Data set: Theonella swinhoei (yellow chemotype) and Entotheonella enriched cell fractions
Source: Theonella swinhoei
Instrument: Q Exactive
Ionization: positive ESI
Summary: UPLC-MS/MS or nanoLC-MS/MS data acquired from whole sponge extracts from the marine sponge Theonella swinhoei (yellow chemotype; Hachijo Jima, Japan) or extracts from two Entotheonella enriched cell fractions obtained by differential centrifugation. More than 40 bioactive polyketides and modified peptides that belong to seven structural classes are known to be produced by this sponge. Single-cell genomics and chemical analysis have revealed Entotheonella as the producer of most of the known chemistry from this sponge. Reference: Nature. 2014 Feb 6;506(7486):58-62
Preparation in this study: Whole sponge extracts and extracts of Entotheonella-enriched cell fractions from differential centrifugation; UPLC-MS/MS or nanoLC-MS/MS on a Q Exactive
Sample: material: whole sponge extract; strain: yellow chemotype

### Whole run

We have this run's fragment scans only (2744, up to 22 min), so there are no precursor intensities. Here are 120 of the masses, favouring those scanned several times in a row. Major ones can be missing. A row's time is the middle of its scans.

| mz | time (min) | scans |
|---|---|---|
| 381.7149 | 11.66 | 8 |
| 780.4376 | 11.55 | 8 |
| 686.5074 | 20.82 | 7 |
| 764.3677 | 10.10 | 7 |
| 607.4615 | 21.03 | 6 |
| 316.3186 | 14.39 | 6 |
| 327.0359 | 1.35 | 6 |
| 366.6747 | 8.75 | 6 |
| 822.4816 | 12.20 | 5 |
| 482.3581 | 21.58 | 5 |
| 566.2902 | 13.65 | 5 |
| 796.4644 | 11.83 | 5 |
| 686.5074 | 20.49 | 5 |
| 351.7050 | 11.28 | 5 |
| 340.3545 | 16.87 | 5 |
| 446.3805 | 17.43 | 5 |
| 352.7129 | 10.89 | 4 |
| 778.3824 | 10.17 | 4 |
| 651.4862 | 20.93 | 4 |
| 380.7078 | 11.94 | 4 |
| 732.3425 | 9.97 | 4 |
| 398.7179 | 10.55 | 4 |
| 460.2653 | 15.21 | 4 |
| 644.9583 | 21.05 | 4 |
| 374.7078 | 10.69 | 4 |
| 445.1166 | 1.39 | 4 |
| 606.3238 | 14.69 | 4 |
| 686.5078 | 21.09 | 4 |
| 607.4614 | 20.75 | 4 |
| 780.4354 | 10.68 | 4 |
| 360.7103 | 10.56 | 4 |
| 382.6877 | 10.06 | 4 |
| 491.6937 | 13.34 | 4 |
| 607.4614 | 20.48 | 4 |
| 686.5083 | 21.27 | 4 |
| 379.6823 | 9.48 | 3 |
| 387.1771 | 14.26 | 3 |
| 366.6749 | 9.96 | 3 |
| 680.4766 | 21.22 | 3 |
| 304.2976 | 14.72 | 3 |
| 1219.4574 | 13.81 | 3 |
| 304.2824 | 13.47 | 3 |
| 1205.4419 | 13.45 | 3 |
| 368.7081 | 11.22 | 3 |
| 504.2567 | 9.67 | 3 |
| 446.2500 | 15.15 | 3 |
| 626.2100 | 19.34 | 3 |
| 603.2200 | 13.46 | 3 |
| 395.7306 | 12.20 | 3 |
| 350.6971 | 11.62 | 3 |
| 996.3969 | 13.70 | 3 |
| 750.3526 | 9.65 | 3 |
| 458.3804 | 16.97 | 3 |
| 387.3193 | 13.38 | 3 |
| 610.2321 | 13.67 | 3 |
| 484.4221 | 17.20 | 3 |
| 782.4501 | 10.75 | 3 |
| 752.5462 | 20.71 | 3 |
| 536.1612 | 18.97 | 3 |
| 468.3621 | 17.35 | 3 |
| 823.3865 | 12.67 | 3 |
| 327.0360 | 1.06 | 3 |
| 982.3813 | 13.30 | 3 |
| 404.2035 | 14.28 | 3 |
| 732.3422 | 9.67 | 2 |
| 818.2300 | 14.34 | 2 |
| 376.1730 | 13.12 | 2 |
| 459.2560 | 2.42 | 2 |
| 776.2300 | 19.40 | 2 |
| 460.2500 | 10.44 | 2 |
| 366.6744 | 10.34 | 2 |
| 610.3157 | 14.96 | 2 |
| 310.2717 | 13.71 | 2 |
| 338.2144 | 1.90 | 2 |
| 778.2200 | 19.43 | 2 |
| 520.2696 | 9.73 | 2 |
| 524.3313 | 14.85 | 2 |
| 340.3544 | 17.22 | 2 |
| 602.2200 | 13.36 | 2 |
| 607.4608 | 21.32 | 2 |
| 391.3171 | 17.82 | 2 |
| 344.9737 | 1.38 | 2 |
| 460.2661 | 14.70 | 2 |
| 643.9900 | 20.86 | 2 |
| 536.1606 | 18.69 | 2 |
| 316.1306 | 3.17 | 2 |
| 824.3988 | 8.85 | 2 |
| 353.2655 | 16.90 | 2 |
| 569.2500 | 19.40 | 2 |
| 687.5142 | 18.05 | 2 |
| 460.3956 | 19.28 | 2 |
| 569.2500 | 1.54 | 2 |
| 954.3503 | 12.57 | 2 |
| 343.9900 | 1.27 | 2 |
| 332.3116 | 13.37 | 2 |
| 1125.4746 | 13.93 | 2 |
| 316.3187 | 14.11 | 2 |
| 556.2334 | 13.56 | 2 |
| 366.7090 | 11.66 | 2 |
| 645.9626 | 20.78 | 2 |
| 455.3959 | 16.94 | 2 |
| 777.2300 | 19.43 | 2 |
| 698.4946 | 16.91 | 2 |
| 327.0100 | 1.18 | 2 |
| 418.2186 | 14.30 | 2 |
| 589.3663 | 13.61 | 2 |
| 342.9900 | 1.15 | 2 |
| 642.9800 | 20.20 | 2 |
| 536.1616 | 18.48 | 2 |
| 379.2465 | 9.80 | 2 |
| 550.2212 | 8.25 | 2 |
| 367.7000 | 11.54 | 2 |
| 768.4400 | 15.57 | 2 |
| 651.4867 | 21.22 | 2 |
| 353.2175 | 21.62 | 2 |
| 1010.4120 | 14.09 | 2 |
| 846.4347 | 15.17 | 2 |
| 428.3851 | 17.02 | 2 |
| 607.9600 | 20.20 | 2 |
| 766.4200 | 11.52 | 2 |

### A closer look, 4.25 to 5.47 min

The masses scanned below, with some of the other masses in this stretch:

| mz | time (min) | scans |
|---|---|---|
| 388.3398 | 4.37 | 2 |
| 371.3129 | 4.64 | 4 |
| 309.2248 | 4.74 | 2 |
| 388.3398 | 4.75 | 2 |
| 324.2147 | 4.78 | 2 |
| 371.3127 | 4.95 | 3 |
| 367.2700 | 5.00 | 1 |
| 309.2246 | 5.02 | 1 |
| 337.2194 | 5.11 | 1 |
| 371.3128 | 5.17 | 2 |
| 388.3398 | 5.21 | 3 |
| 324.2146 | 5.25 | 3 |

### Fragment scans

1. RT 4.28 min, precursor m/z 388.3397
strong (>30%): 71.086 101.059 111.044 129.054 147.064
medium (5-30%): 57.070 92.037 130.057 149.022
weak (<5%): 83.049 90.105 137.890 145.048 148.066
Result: Composition C22H46NO4+; not identified further. Confidence 1.00.
Peak assignments: 147.064 C6H11O4+ | 129.054 C6H9O3+ | 111.044 C6H7O2+ | 101.059 C5H9O2+ | 71.086 C5H11+ | 57.070 C4H9+

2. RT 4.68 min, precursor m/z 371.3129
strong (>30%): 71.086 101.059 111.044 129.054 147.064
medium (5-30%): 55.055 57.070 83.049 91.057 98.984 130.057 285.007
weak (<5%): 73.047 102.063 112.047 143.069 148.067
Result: Di(2-ethylhexyl) adipate, C22H42O4, [M+H]+, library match (level 2). SMILES CCCCC(CC)COC(=O)CCCCC(=O)OCC(CC)CCCC.
Peak assignments: 147.064 C6H11O4+ | 129.054 C6H9O3+ | 111.044 C6H7O2+ | 101.059 C5H9O2+ | 83.049 C5H7O+ | 71.086 C5H11+ | 57.070 C4H9+ (*CCCC) | 55.055 C4H7+

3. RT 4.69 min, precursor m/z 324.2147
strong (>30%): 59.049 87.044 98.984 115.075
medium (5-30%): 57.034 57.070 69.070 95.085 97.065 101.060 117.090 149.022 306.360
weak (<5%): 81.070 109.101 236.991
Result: Composition C18H30NO4+; not identified further. Confidence 1.00.
Peak assignments: 149.022 C8H5O3+ | 117.090 C6H13O2+ | 115.075 C6H11O2+ | 109.101 C8H13+ | 101.060 C5H9O2+ | 97.065 C6H9O+ | 95.085 C7H11+ | 87.044 C4H7O2+ | 81.070 C6H9+ | 69.070 C5H9+ | 59.049 C3H7O+ | 57.070 C4H9+ | 57.034 C3H5O+

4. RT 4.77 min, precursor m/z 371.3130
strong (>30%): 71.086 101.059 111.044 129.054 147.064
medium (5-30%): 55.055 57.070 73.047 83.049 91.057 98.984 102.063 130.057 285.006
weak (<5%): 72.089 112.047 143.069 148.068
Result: Neutral formula C22H42O4 ([M+H]+); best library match Di(2-ethylhexyl) adipate, SMILES CCCCC(CC)COC(=O)CCCCC(=O)OCC(CC)CCCC. Stereochemistry is not determined.
Peak assignments: 147.064 C6H11O4+ | 129.054 C6H9O3+ | 111.044 C6H7O2+ | 101.059 C5H9O2+ | 83.049 C5H7O+ | 71.086 C5H11+ | 57.070 C4H9+ (*CCCC) | 55.055 C4H7+

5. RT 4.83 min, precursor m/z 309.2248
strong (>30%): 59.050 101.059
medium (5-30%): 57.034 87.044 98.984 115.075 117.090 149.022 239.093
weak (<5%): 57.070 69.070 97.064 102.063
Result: Ion C15H33O6+, likely [M+H]+ of C15H32O6; structure open. Confidence 0.99.
Peak assignments: 117.090 C6H13O2+ (C9H20O4 lost) | 115.075 C6H11O2+ | 101.059 C5H9O2+ | 87.044 C4H7O2+ | 59.050 C3H7O+ | 57.034 C3H5O+
Candidates for C15H32O6 [M+H]+, with the chance of each: PPG (5), CC(O)COC(C)COC(C)COC(C)COC(C)CO (8%) | CC(O)COC(C)COCC(C)OCC(C)OCC(C)O (4%) | something else (88%)

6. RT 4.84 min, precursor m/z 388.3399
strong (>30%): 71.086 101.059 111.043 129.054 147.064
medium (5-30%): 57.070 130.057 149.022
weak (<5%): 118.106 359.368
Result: Composition C22H46NO4+; not identified further. Confidence 1.00.
Peak assignments: 147.064 C6H11O4+ | 129.054 C6H9O3+ | 111.043 C6H7O2+ | 101.059 C5H9O2+ | 71.086 C5H11+ | 57.070 C4H9+

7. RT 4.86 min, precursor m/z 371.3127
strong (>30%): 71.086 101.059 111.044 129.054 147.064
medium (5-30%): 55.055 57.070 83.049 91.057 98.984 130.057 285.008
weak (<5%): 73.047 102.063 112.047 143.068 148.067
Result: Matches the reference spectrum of Di(2-ethylhexyl) adipate. Formula C22H42O4, ion [M+H]+, structure CCCCC(CC)COC(=O)CCCCC(=O)OCC(CC)CCCC.
Peak assignments: 147.064 C6H11O4+ | 129.054 C6H9O3+ | 111.044 C6H7O2+ | 101.059 C5H9O2+ | 83.049 C5H7O+ | 71.086 C5H11+ | 57.070 C4H9+ (*CCCC) | 55.055 C4H7+

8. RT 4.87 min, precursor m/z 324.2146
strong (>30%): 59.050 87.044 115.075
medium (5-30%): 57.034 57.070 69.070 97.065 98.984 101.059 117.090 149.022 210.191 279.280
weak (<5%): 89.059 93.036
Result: Composition C18H30NO4+; not identified further. Confidence 1.00.
Peak assignments: 149.022 C8H5O3+ | 117.090 C6H13O2+ | 115.075 C6H11O2+ | 101.059 C5H9O2+ | 97.065 C6H9O+ | 87.044 C4H7O2+ | 69.070 C5H9+ | 59.050 C3H7O+ | 57.070 C4H9+ | 57.034 C3H5O+

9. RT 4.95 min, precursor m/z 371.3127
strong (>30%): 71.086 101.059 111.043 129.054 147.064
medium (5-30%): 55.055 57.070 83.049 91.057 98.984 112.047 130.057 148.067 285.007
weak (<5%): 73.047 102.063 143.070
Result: Putatively Di(2-ethylhexyl) adipate (C22H42O4, [M+H]+): CCCCC(CC)COC(=O)CCCCC(=O)OCC(CC)CCCC.
Peak assignments: 147.064 C6H11O4+ | 129.054 C6H9O3+ | 111.043 C6H7O2+ | 101.059 C5H9O2+ | 83.049 C5H7O+ | 71.086 C5H11+ | 57.070 C4H9+ (*CCCC) | 55.055 C4H7+

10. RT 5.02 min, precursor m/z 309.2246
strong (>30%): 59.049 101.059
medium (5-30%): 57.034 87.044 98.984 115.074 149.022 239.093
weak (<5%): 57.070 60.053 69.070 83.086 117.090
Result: Ion C15H33O6+, likely [M+H]+ of C15H32O6; structure open. Confidence 0.98. Likely class: Organooxygen compounds.
Peak assignments: 115.074 C6H11O2+ | 101.059 C5H9O2+ | 87.044 C4H7O2+ | 59.049 C3H7O+ | 57.034 C3H5O+
Candidates for C15H32O6 [M+H]+, with the chance of each: PPG (5), CC(O)COC(C)COC(C)COC(C)COC(C)CO (8%) | CC(O)COC(C)COCC(C)OCC(C)OCC(C)O (4%) | something else (88%)

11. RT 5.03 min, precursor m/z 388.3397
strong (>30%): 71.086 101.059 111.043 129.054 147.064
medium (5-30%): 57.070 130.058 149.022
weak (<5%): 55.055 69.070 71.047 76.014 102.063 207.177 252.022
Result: C22H42O4, seen as [M+NH4]+; assigned to Di(2-ethylhexyl) adipate, CCCCC(CC)COC(=O)CCCCC(=O)OCC(CC)CCCC. Confidence 0.92. Likely class: Fatty Acyls.
Peak assignments: 147.064 C6H11O4+ | 129.054 C6H9O3+ | 111.043 C6H7O2+ | 101.059 C5H9O2+ | 71.086 C5H11+ | 57.070 C4H9+ (*CCCC)
Candidates for C22H42O4 [M+NH4]+, with the chance of each: Di(2-ethylhexyl) adipate, CCCCC(CC)COC(=O)CCCCC(=O)OCC(CC)CCCC (92%) | something else (8%)

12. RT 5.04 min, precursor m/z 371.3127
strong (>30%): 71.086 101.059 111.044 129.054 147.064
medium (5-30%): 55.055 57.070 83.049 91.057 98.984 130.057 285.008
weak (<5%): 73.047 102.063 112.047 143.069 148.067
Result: Di(2-ethylhexyl) adipate, C22H42O4, [M+H]+, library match (level 2). SMILES CCCCC(CC)COC(=O)CCCCC(=O)OCC(CC)CCCC.
Peak assignments: 147.064 C6H11O4+ | 129.054 C6H9O3+ | 111.044 C6H7O2+ | 101.059 C5H9O2+ | 83.049 C5H7O+ | 71.086 C5H11+ | 57.070 C4H9+ (*CCCC) | 55.055 C4H7+

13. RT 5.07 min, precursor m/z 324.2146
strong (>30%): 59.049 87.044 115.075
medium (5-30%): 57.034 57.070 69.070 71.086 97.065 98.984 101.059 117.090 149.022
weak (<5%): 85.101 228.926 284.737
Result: Composition C18H30NO4+; not identified further. Confidence 1.00.
Peak assignments: 149.022 C8H5O3+ | 117.090 C6H13O2+ | 115.075 C6H11O2+ | 101.059 C5H9O2+ | 97.065 C6H9O+ | 87.044 C4H7O2+ | 71.086 C5H11+ | 69.070 C5H9+ | 59.049 C3H7O+ | 57.070 C4H9+ | 57.034 C3H5O+

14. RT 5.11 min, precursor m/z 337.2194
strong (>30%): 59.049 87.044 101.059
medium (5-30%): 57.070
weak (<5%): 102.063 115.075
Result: Ion formula probably C16H33O7+. This ion alone may not settle the call. Confidence 0.60.
Peak assignments: 115.075 C6H11O2+ | 101.059 C5H9O2+ | 87.044 C4H7O2+ | 59.049 C3H7O+ | 57.070 C4H9+

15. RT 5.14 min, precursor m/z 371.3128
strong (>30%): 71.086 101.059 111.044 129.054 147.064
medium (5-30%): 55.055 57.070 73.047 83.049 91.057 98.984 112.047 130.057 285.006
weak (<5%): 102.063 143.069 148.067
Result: Level 2: Di(2-ethylhexyl) adipate | C22H42O4 | [M+H]+ | CCCCC(CC)COC(=O)CCCCC(=O)OCC(CC)CCCC.
Peak assignments: 147.064 C6H11O4+ | 129.054 C6H9O3+ | 111.044 C6H7O2+ | 101.059 C5H9O2+ | 83.049 C5H7O+ | 71.086 C5H11+ | 57.070 C4H9+ (*CCCC) | 55.055 C4H7+

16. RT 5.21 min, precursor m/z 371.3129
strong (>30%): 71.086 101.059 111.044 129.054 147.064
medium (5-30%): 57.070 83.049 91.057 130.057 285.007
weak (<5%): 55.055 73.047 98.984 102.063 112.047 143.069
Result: Level 2: Di(2-ethylhexyl) adipate | C22H42O4 | [M+H]+ | CCCCC(CC)COC(=O)CCCCC(=O)OCC(CC)CCCC.
Peak assignments: 147.064 C6H11O4+ | 129.054 C6H9O3+ | 111.044 C6H7O2+ | 101.059 C5H9O2+ | 83.049 C5H7O+ | 71.086 C5H11+ | 57.070 C4H9+ (*CCCC) | 55.055 C4H7+

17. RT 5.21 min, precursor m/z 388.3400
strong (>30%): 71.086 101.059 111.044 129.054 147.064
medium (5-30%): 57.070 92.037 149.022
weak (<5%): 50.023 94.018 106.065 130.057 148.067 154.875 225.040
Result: C22H42O4, seen as [M+NH4]+; assigned to Di(2-ethylhexyl) adipate, CCCCC(CC)COC(=O)CCCCC(=O)OCC(CC)CCCC. Confidence 0.91.
Peak assignments: 147.064 C6H11O4+ | 129.054 C6H9O3+ | 111.044 C6H7O2+ | 101.059 C5H9O2+ | 71.086 C5H11+ | 57.070 C4H9+ (*CCCC)
Candidates for C22H42O4 [M+NH4]+, with the chance of each: Di(2-ethylhexyl) adipate, CCCCC(CC)COC(=O)CCCCC(=O)OCC(CC)CCCC (91%) | something else (9%)

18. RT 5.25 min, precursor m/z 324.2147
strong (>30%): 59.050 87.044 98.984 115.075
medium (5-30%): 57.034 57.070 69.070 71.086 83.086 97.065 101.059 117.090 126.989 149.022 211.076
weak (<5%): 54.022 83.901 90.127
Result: Composition C18H30NO4+; not identified further. Confidence 1.00.
Peak assignments: 149.022 C8H5O3+ | 117.090 C6H13O2+ | 115.075 C6H11O2+ | 101.059 C5H9O2+ | 97.065 C6H9O+ | 87.044 C4H7O2+ | 83.086 C6H11+ | 71.086 C5H11+ | 69.070 C5H9+ | 59.050 C3H7O+ | 57.070 C4H9+ | 57.034 C3H5O+

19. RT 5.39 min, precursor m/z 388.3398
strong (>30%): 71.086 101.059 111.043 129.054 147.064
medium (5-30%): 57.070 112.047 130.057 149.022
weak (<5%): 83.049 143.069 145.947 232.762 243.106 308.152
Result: C22H42O4, seen as [M+NH4]+; assigned to Di(2-ethylhexyl) adipate, CCCCC(CC)COC(=O)CCCCC(=O)OCC(CC)CCCC. Confidence 0.91.
Peak assignments: 147.064 C6H11O4+ | 129.054 C6H9O3+ | 111.043 C6H7O2+ | 101.059 C5H9O2+ | 71.086 C5H11+ | 57.070 C4H9+ (*CCCC)
Candidates for C22H42O4 [M+NH4]+, with the chance of each: Di(2-ethylhexyl) adipate, CCCCC(CC)COC(=O)CCCCC(=O)OCC(CC)CCCC (91%) | something else (9%)

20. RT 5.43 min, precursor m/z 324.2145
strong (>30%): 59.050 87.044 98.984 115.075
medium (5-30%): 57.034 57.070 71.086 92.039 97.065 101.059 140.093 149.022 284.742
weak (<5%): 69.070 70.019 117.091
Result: Composition C18H30NO4+; not identified further. Confidence 1.00.
Peak assignments: 149.022 C8H5O3+ | 117.091 C6H13O2+ | 115.075 C6H11O2+ | 101.059 C5H9O2+ | 97.065 C6H9O+ | 87.044 C4H7O2+ | 71.086 C5H11+ | 69.070 C5H9+ | 59.050 C3H7O+ | 57.070 C4H9+ | 57.034 C3H5O+

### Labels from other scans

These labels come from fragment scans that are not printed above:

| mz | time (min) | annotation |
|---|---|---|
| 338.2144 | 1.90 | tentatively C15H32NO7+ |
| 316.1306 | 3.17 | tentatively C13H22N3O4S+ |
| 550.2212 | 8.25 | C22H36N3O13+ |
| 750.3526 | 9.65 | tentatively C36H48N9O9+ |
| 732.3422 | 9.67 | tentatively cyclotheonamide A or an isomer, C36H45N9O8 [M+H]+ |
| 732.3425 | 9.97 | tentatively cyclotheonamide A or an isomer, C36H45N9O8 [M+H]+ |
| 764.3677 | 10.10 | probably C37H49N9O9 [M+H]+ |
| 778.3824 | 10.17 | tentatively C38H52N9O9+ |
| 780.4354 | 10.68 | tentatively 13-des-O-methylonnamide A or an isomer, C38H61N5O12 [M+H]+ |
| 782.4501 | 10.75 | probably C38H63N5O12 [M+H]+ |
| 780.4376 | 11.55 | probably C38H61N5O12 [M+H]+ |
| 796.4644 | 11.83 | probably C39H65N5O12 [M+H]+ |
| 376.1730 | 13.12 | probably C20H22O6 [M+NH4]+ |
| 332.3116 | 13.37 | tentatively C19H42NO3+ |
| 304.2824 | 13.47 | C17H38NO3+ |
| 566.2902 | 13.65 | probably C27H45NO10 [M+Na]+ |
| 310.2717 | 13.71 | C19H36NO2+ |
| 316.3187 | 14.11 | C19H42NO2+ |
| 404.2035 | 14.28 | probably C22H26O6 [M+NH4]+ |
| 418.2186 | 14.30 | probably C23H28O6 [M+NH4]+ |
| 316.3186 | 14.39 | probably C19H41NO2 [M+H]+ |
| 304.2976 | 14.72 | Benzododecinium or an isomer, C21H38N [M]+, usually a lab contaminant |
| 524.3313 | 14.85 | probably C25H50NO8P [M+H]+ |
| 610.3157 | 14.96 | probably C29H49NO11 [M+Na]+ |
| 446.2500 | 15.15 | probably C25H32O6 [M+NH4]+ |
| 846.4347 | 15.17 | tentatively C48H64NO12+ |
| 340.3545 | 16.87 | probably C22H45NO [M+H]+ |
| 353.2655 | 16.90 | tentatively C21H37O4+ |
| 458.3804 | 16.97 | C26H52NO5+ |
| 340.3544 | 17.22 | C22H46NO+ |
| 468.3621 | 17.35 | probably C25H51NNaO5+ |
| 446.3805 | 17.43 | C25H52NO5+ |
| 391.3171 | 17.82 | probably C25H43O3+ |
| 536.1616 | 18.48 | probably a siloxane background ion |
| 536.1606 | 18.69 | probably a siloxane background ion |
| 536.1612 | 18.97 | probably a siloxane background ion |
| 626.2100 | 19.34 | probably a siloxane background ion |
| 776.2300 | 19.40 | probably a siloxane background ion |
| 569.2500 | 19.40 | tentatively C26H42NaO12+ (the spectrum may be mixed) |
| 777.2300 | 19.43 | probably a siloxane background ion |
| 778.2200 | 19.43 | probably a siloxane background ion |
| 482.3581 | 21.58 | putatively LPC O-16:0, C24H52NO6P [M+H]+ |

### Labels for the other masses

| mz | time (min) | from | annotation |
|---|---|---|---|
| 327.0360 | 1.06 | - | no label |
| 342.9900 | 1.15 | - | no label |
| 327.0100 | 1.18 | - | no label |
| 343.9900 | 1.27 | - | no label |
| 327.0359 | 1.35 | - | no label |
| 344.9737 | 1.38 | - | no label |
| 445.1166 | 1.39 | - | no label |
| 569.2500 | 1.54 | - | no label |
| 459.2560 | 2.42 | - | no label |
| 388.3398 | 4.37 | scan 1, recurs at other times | C22H46NO4+ (perhaps background, or a peak's tail) |
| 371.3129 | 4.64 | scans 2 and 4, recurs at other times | putatively Di(2-ethylhexyl) adipate, C22H42O4 [M+H]+, usually a lab contaminant (perhaps background, or a peak's tail) |
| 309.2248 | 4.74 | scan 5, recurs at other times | probably C15H32O6 [M+H]+ (perhaps background, or a peak's tail) |
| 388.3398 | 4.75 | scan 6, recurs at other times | C22H46NO4+ (perhaps background, or a peak's tail) |
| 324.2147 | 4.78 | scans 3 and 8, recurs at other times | C18H30NO4+ (perhaps background, or a peak's tail) |
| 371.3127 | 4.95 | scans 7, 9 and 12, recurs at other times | putatively Di(2-ethylhexyl) adipate, C22H42O4 [M+H]+, usually a lab contaminant (perhaps background, or a peak's tail) |
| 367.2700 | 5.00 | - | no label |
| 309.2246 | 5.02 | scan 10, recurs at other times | probably C15H32O6 [M+H]+ (perhaps background, or a peak's tail) |
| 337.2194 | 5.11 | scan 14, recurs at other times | tentatively C16H33O7+ (perhaps background, or a peak's tail) |
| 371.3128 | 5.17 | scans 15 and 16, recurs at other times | putatively Di(2-ethylhexyl) adipate, C22H42O4 [M+H]+, usually a lab contaminant (perhaps background, or a peak's tail) |
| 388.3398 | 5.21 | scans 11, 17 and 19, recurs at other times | Di(2-ethylhexyl) adipate, C22H42O4 [M+NH4]+, usually a lab contaminant (perhaps background, or a peak's tail) |
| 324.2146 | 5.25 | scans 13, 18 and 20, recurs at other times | C18H30NO4+ (perhaps background, or a peak's tail) |
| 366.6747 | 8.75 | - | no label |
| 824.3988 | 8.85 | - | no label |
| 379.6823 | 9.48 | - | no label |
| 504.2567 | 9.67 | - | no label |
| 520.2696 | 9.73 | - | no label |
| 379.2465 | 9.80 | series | likely an ethoxylated polymer, in a series 44.026 Da apart in neutral mass |
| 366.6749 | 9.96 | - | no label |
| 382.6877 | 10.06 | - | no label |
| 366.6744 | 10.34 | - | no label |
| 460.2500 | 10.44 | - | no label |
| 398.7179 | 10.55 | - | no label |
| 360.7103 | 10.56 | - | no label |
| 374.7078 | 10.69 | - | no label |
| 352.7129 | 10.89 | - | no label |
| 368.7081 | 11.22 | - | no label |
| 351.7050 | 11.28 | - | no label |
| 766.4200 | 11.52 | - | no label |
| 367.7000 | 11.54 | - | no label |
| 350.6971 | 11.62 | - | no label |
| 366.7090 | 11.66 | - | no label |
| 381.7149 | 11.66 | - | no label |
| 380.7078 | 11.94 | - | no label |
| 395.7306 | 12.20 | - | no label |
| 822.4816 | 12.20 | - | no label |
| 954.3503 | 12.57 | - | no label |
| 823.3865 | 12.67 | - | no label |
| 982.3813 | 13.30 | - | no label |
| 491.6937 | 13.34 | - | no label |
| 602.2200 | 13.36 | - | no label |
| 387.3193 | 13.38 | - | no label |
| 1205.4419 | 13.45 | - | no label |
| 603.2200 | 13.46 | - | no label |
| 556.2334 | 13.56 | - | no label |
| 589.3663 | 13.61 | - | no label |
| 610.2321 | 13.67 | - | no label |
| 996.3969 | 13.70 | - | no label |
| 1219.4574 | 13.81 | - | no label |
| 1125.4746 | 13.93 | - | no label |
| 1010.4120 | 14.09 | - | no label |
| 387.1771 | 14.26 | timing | probably [M+H]+ of the molecule that gives 404.2035 (C22H26O6) |
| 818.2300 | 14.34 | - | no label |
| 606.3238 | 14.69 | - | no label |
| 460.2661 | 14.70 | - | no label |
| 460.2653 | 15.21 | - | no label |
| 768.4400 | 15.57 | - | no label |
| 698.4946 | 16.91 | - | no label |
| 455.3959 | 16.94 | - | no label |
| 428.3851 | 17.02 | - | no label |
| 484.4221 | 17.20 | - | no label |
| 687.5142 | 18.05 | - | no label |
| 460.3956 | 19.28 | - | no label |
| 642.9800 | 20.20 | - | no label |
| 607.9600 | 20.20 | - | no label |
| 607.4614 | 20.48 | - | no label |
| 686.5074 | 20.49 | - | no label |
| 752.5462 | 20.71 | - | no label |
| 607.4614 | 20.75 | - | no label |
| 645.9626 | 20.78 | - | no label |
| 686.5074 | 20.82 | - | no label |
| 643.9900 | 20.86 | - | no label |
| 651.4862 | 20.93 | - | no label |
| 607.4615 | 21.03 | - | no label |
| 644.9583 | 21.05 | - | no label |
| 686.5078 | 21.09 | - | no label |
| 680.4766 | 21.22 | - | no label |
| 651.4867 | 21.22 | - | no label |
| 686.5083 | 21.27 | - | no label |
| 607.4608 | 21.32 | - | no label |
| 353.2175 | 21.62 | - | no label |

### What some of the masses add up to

- At 14.28 min, 2 masses probably come from one molecule, C22H26O6: 404.2035 [M+NH4]+ and 387.1771 [M+H]+.